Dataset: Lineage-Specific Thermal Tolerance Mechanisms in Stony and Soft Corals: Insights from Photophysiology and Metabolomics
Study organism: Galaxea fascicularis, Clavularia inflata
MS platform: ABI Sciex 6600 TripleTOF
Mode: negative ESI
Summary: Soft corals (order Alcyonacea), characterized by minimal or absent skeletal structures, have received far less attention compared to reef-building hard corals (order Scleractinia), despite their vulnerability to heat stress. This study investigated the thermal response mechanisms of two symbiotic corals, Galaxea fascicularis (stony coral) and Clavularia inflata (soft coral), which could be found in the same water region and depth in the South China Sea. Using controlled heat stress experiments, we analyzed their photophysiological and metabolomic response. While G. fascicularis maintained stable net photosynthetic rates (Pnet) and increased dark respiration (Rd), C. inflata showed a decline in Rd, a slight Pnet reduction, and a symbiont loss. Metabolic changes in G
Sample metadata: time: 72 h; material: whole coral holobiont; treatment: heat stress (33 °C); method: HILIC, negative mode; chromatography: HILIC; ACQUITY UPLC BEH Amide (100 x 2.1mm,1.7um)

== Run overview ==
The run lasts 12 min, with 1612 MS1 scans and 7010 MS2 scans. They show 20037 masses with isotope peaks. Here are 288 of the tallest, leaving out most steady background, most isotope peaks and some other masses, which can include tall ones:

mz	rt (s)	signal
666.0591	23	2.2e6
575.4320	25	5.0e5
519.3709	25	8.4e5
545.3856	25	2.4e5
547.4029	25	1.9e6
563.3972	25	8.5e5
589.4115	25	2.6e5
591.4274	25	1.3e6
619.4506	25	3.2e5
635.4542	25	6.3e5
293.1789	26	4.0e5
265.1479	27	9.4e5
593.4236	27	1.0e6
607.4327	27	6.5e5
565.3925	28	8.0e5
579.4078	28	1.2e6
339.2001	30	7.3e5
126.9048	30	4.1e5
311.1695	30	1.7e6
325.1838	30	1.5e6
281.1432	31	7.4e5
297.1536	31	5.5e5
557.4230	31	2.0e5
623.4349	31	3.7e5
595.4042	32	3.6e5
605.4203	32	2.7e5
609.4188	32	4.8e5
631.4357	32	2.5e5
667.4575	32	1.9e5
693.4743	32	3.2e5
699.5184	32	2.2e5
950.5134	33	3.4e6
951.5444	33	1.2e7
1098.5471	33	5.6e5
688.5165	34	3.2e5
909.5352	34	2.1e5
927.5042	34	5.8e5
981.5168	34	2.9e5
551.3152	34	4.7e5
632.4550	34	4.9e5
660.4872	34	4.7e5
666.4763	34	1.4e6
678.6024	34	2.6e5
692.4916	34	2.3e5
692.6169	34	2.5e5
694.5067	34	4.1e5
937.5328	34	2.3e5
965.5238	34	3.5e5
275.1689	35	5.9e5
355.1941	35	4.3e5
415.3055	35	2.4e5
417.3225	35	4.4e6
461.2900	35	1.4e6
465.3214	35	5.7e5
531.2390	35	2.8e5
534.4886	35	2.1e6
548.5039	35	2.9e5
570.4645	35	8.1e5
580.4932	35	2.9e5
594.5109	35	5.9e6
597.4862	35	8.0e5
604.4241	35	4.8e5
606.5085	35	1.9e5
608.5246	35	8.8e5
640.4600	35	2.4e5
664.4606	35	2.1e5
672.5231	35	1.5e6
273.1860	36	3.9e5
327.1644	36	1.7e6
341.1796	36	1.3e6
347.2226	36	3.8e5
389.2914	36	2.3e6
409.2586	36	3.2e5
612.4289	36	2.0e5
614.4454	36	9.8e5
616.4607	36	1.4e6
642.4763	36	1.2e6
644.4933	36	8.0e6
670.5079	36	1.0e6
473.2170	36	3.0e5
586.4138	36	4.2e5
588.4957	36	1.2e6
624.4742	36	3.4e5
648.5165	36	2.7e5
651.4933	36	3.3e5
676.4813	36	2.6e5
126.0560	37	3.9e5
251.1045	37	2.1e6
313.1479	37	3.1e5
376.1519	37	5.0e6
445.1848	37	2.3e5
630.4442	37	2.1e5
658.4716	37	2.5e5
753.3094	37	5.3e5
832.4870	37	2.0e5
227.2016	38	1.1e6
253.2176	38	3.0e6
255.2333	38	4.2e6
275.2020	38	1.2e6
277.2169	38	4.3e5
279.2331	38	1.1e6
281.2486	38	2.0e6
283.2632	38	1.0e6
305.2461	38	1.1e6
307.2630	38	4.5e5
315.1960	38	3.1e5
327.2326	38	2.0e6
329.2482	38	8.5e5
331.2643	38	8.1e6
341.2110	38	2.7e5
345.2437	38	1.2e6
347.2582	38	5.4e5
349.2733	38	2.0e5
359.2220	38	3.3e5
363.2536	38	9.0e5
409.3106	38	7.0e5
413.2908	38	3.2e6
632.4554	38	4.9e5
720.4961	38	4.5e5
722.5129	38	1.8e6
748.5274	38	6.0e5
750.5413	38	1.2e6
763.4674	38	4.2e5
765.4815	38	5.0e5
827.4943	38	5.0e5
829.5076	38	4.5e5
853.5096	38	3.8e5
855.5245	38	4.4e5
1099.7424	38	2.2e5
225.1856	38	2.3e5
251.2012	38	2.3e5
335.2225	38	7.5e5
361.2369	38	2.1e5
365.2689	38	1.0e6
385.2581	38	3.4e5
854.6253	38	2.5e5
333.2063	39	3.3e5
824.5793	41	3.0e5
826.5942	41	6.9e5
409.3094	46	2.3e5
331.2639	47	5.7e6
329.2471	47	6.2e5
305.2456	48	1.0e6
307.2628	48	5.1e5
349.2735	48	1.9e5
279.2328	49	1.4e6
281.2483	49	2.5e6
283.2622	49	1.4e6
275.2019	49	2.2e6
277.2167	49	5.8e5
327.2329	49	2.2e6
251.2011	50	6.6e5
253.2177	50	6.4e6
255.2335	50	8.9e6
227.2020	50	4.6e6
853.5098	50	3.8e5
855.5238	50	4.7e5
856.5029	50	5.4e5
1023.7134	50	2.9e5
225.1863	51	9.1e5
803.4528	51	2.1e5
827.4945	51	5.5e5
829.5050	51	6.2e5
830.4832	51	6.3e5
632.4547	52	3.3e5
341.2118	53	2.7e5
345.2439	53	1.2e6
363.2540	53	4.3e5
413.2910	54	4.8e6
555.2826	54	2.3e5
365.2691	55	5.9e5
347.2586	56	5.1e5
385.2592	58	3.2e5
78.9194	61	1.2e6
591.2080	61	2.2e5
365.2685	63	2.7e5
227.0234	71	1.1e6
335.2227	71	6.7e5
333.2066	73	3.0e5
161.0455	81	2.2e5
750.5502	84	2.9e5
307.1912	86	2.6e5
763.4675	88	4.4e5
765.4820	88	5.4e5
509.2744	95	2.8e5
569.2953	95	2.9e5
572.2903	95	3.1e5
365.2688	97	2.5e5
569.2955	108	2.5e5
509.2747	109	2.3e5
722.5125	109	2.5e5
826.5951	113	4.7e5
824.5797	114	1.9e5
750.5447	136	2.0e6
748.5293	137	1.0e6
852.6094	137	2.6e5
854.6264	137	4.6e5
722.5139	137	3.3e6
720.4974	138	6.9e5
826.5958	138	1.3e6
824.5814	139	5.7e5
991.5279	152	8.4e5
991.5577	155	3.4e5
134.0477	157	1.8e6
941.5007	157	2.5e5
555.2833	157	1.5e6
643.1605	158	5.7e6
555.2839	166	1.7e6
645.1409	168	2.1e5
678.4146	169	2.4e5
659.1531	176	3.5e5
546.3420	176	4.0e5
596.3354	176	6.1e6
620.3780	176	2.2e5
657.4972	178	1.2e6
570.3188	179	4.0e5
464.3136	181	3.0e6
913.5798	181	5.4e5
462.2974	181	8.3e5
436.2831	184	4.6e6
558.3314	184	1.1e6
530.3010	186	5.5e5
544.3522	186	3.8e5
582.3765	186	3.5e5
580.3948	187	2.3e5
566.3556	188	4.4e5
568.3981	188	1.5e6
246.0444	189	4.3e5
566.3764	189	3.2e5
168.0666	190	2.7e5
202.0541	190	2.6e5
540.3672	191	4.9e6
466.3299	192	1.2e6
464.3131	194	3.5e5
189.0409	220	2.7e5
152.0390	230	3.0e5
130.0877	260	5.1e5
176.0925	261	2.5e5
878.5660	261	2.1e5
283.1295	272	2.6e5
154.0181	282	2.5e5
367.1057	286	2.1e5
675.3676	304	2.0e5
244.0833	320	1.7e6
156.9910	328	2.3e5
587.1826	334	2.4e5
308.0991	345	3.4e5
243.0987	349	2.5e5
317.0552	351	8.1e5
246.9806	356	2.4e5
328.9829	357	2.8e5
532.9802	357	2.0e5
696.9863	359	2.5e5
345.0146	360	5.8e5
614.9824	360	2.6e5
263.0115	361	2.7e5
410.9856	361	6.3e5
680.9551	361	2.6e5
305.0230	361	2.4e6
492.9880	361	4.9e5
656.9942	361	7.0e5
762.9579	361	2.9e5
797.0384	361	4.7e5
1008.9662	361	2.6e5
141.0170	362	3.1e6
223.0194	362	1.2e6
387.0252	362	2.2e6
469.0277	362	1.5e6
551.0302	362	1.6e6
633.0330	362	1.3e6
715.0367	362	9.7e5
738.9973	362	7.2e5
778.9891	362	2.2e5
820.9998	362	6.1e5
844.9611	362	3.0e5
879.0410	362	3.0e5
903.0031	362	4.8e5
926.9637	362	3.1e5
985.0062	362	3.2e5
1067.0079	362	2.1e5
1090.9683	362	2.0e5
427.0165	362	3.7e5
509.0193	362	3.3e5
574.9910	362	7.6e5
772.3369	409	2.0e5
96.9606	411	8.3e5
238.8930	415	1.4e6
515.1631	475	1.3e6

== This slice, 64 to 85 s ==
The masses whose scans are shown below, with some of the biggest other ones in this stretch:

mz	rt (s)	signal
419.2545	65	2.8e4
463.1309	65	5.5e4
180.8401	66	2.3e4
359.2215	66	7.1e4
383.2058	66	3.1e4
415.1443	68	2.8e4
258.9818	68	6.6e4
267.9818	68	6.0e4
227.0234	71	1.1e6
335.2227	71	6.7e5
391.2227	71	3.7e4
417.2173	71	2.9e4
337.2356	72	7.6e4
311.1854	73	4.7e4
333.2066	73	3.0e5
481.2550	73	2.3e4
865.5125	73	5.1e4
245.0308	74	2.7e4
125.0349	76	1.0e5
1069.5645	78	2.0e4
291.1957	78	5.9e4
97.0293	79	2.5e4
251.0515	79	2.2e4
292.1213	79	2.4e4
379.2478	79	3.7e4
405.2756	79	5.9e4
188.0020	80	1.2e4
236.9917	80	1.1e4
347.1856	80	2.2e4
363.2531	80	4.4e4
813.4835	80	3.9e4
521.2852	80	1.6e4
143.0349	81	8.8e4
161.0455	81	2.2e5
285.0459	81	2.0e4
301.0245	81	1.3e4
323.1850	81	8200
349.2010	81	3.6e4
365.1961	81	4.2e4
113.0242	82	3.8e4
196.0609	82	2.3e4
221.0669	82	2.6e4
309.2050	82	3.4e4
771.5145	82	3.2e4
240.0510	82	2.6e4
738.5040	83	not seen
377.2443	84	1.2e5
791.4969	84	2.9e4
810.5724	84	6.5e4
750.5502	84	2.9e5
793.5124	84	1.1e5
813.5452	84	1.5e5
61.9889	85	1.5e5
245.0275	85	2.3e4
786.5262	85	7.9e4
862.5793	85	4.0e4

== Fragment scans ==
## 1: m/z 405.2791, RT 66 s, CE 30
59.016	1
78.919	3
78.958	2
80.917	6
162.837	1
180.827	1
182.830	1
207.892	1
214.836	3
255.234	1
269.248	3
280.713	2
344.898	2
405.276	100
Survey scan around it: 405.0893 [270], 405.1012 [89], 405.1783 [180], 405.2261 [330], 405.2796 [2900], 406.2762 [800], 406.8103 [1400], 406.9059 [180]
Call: Tentative composition C21H42O5P-. This scan alone may not settle the call.

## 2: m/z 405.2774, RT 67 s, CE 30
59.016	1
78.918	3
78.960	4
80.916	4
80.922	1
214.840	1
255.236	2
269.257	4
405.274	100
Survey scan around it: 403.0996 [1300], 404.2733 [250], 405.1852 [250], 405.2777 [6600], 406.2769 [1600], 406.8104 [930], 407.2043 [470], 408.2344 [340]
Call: Tentative composition C21H42O5P-. This scan alone may not settle the call.

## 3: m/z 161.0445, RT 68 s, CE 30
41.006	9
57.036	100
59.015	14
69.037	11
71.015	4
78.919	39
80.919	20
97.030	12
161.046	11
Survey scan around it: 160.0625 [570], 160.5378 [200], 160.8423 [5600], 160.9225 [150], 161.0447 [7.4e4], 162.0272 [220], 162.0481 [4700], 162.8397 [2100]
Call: Composition C6H9O5-; not identified further. This ion alone may not settle the call.

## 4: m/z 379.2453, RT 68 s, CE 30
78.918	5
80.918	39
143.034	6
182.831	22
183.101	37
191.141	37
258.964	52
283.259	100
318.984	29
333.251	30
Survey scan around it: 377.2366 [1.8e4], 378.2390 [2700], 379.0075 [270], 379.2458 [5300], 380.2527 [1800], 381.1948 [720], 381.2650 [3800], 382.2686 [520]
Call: Tentative composition C22H35O5-. This scan alone may not settle the call. Much of the strong signal is not assigned to this ion.

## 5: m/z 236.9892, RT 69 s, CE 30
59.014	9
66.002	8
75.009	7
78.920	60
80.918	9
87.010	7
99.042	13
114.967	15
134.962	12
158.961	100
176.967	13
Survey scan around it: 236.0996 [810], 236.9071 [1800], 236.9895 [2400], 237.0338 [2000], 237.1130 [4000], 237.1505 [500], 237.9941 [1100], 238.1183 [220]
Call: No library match. Formula: undetermined. Fragments with one fitting formula: 75.009 C2H3O3-. The spectrum may be mixed.

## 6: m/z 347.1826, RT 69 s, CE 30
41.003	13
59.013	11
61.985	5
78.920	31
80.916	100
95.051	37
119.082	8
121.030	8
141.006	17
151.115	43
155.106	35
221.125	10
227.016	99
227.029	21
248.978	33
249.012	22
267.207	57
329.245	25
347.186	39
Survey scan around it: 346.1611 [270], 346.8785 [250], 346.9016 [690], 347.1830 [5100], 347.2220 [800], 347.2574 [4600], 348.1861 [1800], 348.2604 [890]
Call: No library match. Formula: undetermined. Fragments with one fitting formula: 119.082 C4H11N2O2-, 95.051 C6H7O-, 59.013 C2H3O2-, 41.003 C2HO-. The spectrum may be mixed.

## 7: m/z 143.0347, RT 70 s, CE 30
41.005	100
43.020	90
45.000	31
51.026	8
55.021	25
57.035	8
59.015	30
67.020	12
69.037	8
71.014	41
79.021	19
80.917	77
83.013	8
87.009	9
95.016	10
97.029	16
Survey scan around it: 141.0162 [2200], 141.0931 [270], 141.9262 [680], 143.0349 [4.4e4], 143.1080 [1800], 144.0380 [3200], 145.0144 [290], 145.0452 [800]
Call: Appears at about the same time as scan 3, and the two masses fit one molecule, C6H10O5, as [M-H]- there and [M-H-H2O]- here. So this ion is probably C6H7O4-.

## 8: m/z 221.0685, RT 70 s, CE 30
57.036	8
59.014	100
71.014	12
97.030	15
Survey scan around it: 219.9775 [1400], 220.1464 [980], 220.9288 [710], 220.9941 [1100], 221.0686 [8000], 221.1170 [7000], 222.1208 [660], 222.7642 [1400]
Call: Elutes with scan 3, and together they fit one molecule, C6H10O5, as [M-H]- there and [M+CH3COO]- here. Going by this scan only: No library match. Ranked ion formulas (unconfirmed): C7H14N2O4P-, score 0.09. Fragments with one fitting formula: 97.030 C5H5O2-, 71.014 C3H3O2-, 59.014 C2H3O2-, 57.036 C3H5O-. The spectrum may be mixed.

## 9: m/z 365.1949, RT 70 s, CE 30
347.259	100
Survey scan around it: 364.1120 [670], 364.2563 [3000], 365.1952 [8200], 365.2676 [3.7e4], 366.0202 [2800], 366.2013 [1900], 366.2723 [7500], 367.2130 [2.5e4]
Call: Tentative composition C20H29O6-. This ion alone may not settle the call. Much of the strong signal is not assigned to this ion. The spectrum may be mixed.

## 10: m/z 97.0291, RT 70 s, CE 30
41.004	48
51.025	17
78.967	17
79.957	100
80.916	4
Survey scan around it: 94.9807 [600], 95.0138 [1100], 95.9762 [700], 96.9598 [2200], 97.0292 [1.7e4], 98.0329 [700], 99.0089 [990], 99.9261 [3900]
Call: Appears at about the same time as scan 3, which has this ion among its fragments, so it may be a piece formed before the scan. Without that clue: Tentative composition C5H5O2-.

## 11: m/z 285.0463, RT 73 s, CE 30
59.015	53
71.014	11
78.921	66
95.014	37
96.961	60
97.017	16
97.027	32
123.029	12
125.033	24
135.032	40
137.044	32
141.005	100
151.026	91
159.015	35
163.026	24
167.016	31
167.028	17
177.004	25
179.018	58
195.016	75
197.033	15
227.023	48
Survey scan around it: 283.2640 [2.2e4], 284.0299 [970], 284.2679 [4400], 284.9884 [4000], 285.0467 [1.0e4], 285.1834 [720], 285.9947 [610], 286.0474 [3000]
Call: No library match. Formula: undetermined. Fragments with one fitting formula: 71.014 C3H3O2-, 59.015 C2H3O2-.

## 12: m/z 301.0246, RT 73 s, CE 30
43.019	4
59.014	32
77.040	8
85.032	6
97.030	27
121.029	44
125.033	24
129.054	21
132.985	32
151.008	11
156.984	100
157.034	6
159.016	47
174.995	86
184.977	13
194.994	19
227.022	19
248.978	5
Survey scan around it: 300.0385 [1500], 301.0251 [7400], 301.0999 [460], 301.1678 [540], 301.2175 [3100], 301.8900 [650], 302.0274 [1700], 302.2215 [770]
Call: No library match. Ranked ion formulas (unconfirmed): C9H9N4O6S-, score 0.55. Top candidate: [M-H]- of C9H10N4O6S. Assuming C9H9N4O6S-: peaks explained: 184.977 C4HN4O3S-, 151.008 C5H3N4S-, 121.029 C7H5O2-, 97.030 C5H5O2-, 77.040 C6H5-, 59.014 C2H3O2-, 43.019 C2H3O-.

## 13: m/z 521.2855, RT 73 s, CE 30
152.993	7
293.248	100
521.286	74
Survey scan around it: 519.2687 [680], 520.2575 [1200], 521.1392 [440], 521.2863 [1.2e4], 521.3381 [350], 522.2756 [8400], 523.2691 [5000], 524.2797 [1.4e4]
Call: Likely the lipid LPG 19:2 (C25H47O9P, [M-H]-). (p = 0.71).
Peak formulas, by exact mass:
521.286 precursor
293.248 C19H33O2-

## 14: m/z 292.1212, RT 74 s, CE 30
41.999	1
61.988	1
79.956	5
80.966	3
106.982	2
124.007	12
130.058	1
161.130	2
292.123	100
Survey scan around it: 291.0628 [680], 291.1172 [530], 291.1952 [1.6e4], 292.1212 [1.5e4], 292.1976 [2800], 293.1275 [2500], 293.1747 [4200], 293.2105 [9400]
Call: C12H22NO5S-; most likely C12H23NO5S as [M-H]-. No structure assigned. (p = 0.95). Likely class: Fatty Acyls.
Peak formulas, by exact mass:
292.123 precursor
124.007 C2H6NO3S-
80.966 HO3S-
41.999 CNO-

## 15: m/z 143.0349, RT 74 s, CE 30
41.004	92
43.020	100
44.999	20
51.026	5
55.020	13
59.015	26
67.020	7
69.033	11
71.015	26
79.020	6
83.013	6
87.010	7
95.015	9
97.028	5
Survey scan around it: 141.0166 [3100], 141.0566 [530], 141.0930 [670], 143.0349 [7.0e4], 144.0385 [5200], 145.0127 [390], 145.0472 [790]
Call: Comes out with scan 3, and the two masses fit one molecule, C6H10O5, as [M-H]- there and [M-H-H2O]- here. That would make the ion C6H7O4-.
Peak formulas, by exact mass:
95.015 C5H3O2-
87.010 C3H3O3-
83.013 C4H3O2-
79.020 C5H3O-
71.015 C3H3O2-
69.033 C4H5O-
67.020 C4H3O-
44.999 CHO2-
43.020 C2H3O-
41.004 C2HO-

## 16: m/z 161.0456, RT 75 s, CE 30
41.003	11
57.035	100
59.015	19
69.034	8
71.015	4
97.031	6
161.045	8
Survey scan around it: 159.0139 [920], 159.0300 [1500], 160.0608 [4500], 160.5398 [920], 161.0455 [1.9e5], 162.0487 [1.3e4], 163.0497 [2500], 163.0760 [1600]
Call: C6H9O5-; most likely C6H10O5 as [M-H]-. No structure assigned. (p = 0.89).
Possible structures for C6H10O5 [M-H]- (probability):
5,6-dihydroxy-2-oxohexanoic acid, O=C(O)C(=O)CCC(O)CO, p=0.07
1,6-anhydro-b-glucose, OC1C2COC(O2)C(O)C1O, p=0.04
3-hydroxy-5-(hydroxymethyl)oxolane-3-carboxylic acid, O=C(O)C1(O)COC(CO)C1, p=0.03
other, p=0.86
Peak formulas, by exact mass:
161.045 precursor
71.015 C3H3O2-
69.034 C4H5O-
59.015 C2H3O2-
57.035 C3H5O-
41.003 C2HO-

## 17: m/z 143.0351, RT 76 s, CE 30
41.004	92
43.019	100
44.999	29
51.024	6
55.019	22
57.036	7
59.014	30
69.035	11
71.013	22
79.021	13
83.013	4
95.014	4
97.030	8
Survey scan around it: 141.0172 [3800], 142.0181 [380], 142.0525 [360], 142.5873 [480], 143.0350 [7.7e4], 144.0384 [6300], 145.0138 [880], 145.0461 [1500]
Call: Appears at about the same time as scan 16, and the two masses fit one molecule, C6H10O5, as [M-H]- there and [M-H-H2O]- here. So this ion is probably C6H7O4-.
Peak formulas, by exact mass:
97.030 C5H5O2-
95.014 C5H3O2-
83.013 C4H3O2-
71.013 C3H3O2-
69.035 C4H5O-
59.014 C2H3O2-
55.019 C3H3O-
51.024 C4H3-
44.999 CHO2-
43.019 C2H3O-
41.004 C2HO-

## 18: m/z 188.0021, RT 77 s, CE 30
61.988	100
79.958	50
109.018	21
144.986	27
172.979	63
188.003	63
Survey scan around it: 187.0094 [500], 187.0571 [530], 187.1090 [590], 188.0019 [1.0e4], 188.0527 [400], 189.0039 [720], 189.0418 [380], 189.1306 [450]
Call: Tentative composition C6H6NO4S-. (p = 0.80).
Peak formulas, by exact mass:
188.003 precursor
172.979 C5H3NO4S-•
109.018 C5H3NO2-•

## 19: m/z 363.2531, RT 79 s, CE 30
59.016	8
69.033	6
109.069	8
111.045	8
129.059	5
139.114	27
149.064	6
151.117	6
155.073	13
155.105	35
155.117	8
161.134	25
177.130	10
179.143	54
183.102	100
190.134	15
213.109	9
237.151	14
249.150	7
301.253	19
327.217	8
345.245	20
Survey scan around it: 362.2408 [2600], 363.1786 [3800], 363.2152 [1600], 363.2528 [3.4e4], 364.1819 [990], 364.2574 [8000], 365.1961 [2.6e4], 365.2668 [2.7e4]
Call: Composition C22H35O4-; not identified further. (p = 0.99). Likely class: Fatty Acyls.
Peak formulas, by exact mass:
345.245 C22H33O3-
301.253 C21H33O-
249.150 C15H21O3-
237.151 C14H21O3-
183.102 C10H15O3-
179.143 C12H19O-
161.134 C12H17-
139.114 C9H15O-
111.045 C6H7O2-

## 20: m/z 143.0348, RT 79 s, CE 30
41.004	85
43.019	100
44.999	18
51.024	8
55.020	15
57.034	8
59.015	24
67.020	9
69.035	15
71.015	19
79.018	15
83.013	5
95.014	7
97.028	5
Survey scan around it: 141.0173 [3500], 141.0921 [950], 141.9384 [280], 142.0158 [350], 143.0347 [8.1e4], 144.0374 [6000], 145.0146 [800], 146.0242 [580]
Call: Comes out with scan 16, and together they fit one molecule, C6H10O5, as [M-H]- there and [M-H-H2O]- here. The ion is then C6H7O4-.
Peak formulas, by exact mass:
97.028 C5H5O2-
95.014 C5H3O2-
83.013 C4H3O2-
79.018 C5H3O-
69.035 C4H5O-
67.020 C4H3O-
59.015 C2H3O2-
57.034 C3H5O-
51.024 C4H3-
44.999 CHO2-
43.019 C2H3O-
41.004 C2HO-

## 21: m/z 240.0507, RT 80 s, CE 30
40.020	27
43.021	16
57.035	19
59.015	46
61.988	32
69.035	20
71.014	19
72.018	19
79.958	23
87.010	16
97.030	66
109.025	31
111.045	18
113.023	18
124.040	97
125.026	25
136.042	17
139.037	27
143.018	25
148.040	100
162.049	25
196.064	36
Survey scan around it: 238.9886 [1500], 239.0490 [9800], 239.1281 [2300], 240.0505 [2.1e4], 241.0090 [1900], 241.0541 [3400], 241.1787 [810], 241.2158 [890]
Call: Composition C10H10NO6-; not identified further. (p = 0.93).
Peak formulas, by exact mass:
148.040 C8H6NO2-
125.026 C6H5O3-
124.040 C6H6NO2-
111.045 C6H7O2-
97.030 C5H5O2-
71.014 C3H3O2-
69.035 C4H5O-
57.035 C3H5O-
40.020 C2H2N-

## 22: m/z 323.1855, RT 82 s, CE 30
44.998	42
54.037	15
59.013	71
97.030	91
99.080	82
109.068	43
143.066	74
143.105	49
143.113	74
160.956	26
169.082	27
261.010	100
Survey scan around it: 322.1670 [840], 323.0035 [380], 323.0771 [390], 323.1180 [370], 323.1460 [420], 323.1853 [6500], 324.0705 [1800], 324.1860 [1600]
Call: Tentative composition C18H27O5-. Much of the strong signal is not assigned to this ion.

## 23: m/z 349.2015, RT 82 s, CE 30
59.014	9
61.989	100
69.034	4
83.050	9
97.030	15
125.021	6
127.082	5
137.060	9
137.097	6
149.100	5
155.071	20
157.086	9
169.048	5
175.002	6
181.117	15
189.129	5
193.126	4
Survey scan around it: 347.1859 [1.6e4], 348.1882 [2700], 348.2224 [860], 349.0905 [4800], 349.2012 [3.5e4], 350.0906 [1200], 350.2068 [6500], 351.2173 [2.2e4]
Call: Tentative composition C20H29O5-. Much of the strong signal is not assigned to this ion.

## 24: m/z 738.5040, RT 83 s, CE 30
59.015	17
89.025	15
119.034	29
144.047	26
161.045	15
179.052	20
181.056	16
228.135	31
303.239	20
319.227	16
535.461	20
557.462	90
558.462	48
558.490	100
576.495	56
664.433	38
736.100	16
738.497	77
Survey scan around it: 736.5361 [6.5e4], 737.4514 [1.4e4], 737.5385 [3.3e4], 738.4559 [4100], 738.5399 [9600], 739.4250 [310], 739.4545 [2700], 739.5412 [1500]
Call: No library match. Formula: undetermined. Fragments with one fitting formula: 89.025 C3H5O3-, 59.015 C2H3O2-. Often a marker: 89.025 (lactate); isomers are possible.

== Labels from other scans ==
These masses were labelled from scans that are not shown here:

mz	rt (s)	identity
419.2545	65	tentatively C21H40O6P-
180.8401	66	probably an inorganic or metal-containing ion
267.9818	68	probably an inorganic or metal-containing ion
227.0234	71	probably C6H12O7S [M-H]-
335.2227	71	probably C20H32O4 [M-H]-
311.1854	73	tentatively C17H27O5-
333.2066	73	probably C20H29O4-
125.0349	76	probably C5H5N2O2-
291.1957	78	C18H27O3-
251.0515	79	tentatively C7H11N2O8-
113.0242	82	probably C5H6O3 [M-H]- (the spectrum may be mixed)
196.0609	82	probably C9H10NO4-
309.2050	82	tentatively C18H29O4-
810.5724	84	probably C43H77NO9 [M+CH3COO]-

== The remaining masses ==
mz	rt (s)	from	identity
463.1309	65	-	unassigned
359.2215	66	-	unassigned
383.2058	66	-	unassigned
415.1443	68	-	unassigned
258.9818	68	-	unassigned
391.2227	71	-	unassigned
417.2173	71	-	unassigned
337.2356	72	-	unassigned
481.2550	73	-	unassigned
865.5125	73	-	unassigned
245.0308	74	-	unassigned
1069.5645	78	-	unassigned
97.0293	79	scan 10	tentatively C5H5O2-
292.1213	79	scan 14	probably C12H23NO5S [M-H]-
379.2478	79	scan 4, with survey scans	probably an isotope peak of 377.2443, and not the ion that its scan alone suggests
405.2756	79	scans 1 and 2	tentatively C21H42O5P-
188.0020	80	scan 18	tentatively C6H6NO4S-
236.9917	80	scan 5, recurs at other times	unassigned (perhaps background, or a peak's tail)
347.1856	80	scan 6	unassigned
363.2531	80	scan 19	C22H35O4-
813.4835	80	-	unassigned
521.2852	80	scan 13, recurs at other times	likely LPG 19:2, C25H47O9P [M-H]- (perhaps background, or a peak's tail)
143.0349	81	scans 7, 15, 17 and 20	probably C6H7O4- (the spectrum may be mixed)
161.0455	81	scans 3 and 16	probably C6H10O5 [M-H]-
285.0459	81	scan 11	unassigned
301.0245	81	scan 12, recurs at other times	unassigned (perhaps background, or a peak's tail)
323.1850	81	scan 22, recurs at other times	tentatively C18H27O5- (the spectrum may be mixed) (perhaps background, or a peak's tail)
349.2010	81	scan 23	tentatively C20H29O5- (the spectrum may be mixed)
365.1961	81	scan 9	tentatively C20H29O6- (the spectrum may be mixed)
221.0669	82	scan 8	unassigned
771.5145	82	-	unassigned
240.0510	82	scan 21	C10H10NO6-
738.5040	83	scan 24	unassigned
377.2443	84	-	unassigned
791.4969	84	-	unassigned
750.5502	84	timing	probably [M-H]- of the molecule that gives 810.5724 (C43H77NO9)
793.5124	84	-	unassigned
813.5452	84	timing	probably [M+NO3]- of the molecule that gives 810.5724 (C43H77NO9)
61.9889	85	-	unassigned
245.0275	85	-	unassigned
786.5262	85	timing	probably [M+Cl]- of the molecule that gives 810.5724 (C43H77NO9)
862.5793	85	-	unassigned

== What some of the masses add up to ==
- At 84 s, 4 masses probably come from one molecule, C43H77NO9: 810.5724 [M+CH3COO]-, 750.5502 [M-H]-, 786.5262 [M+Cl]- and 813.5452 [M+NO3]-.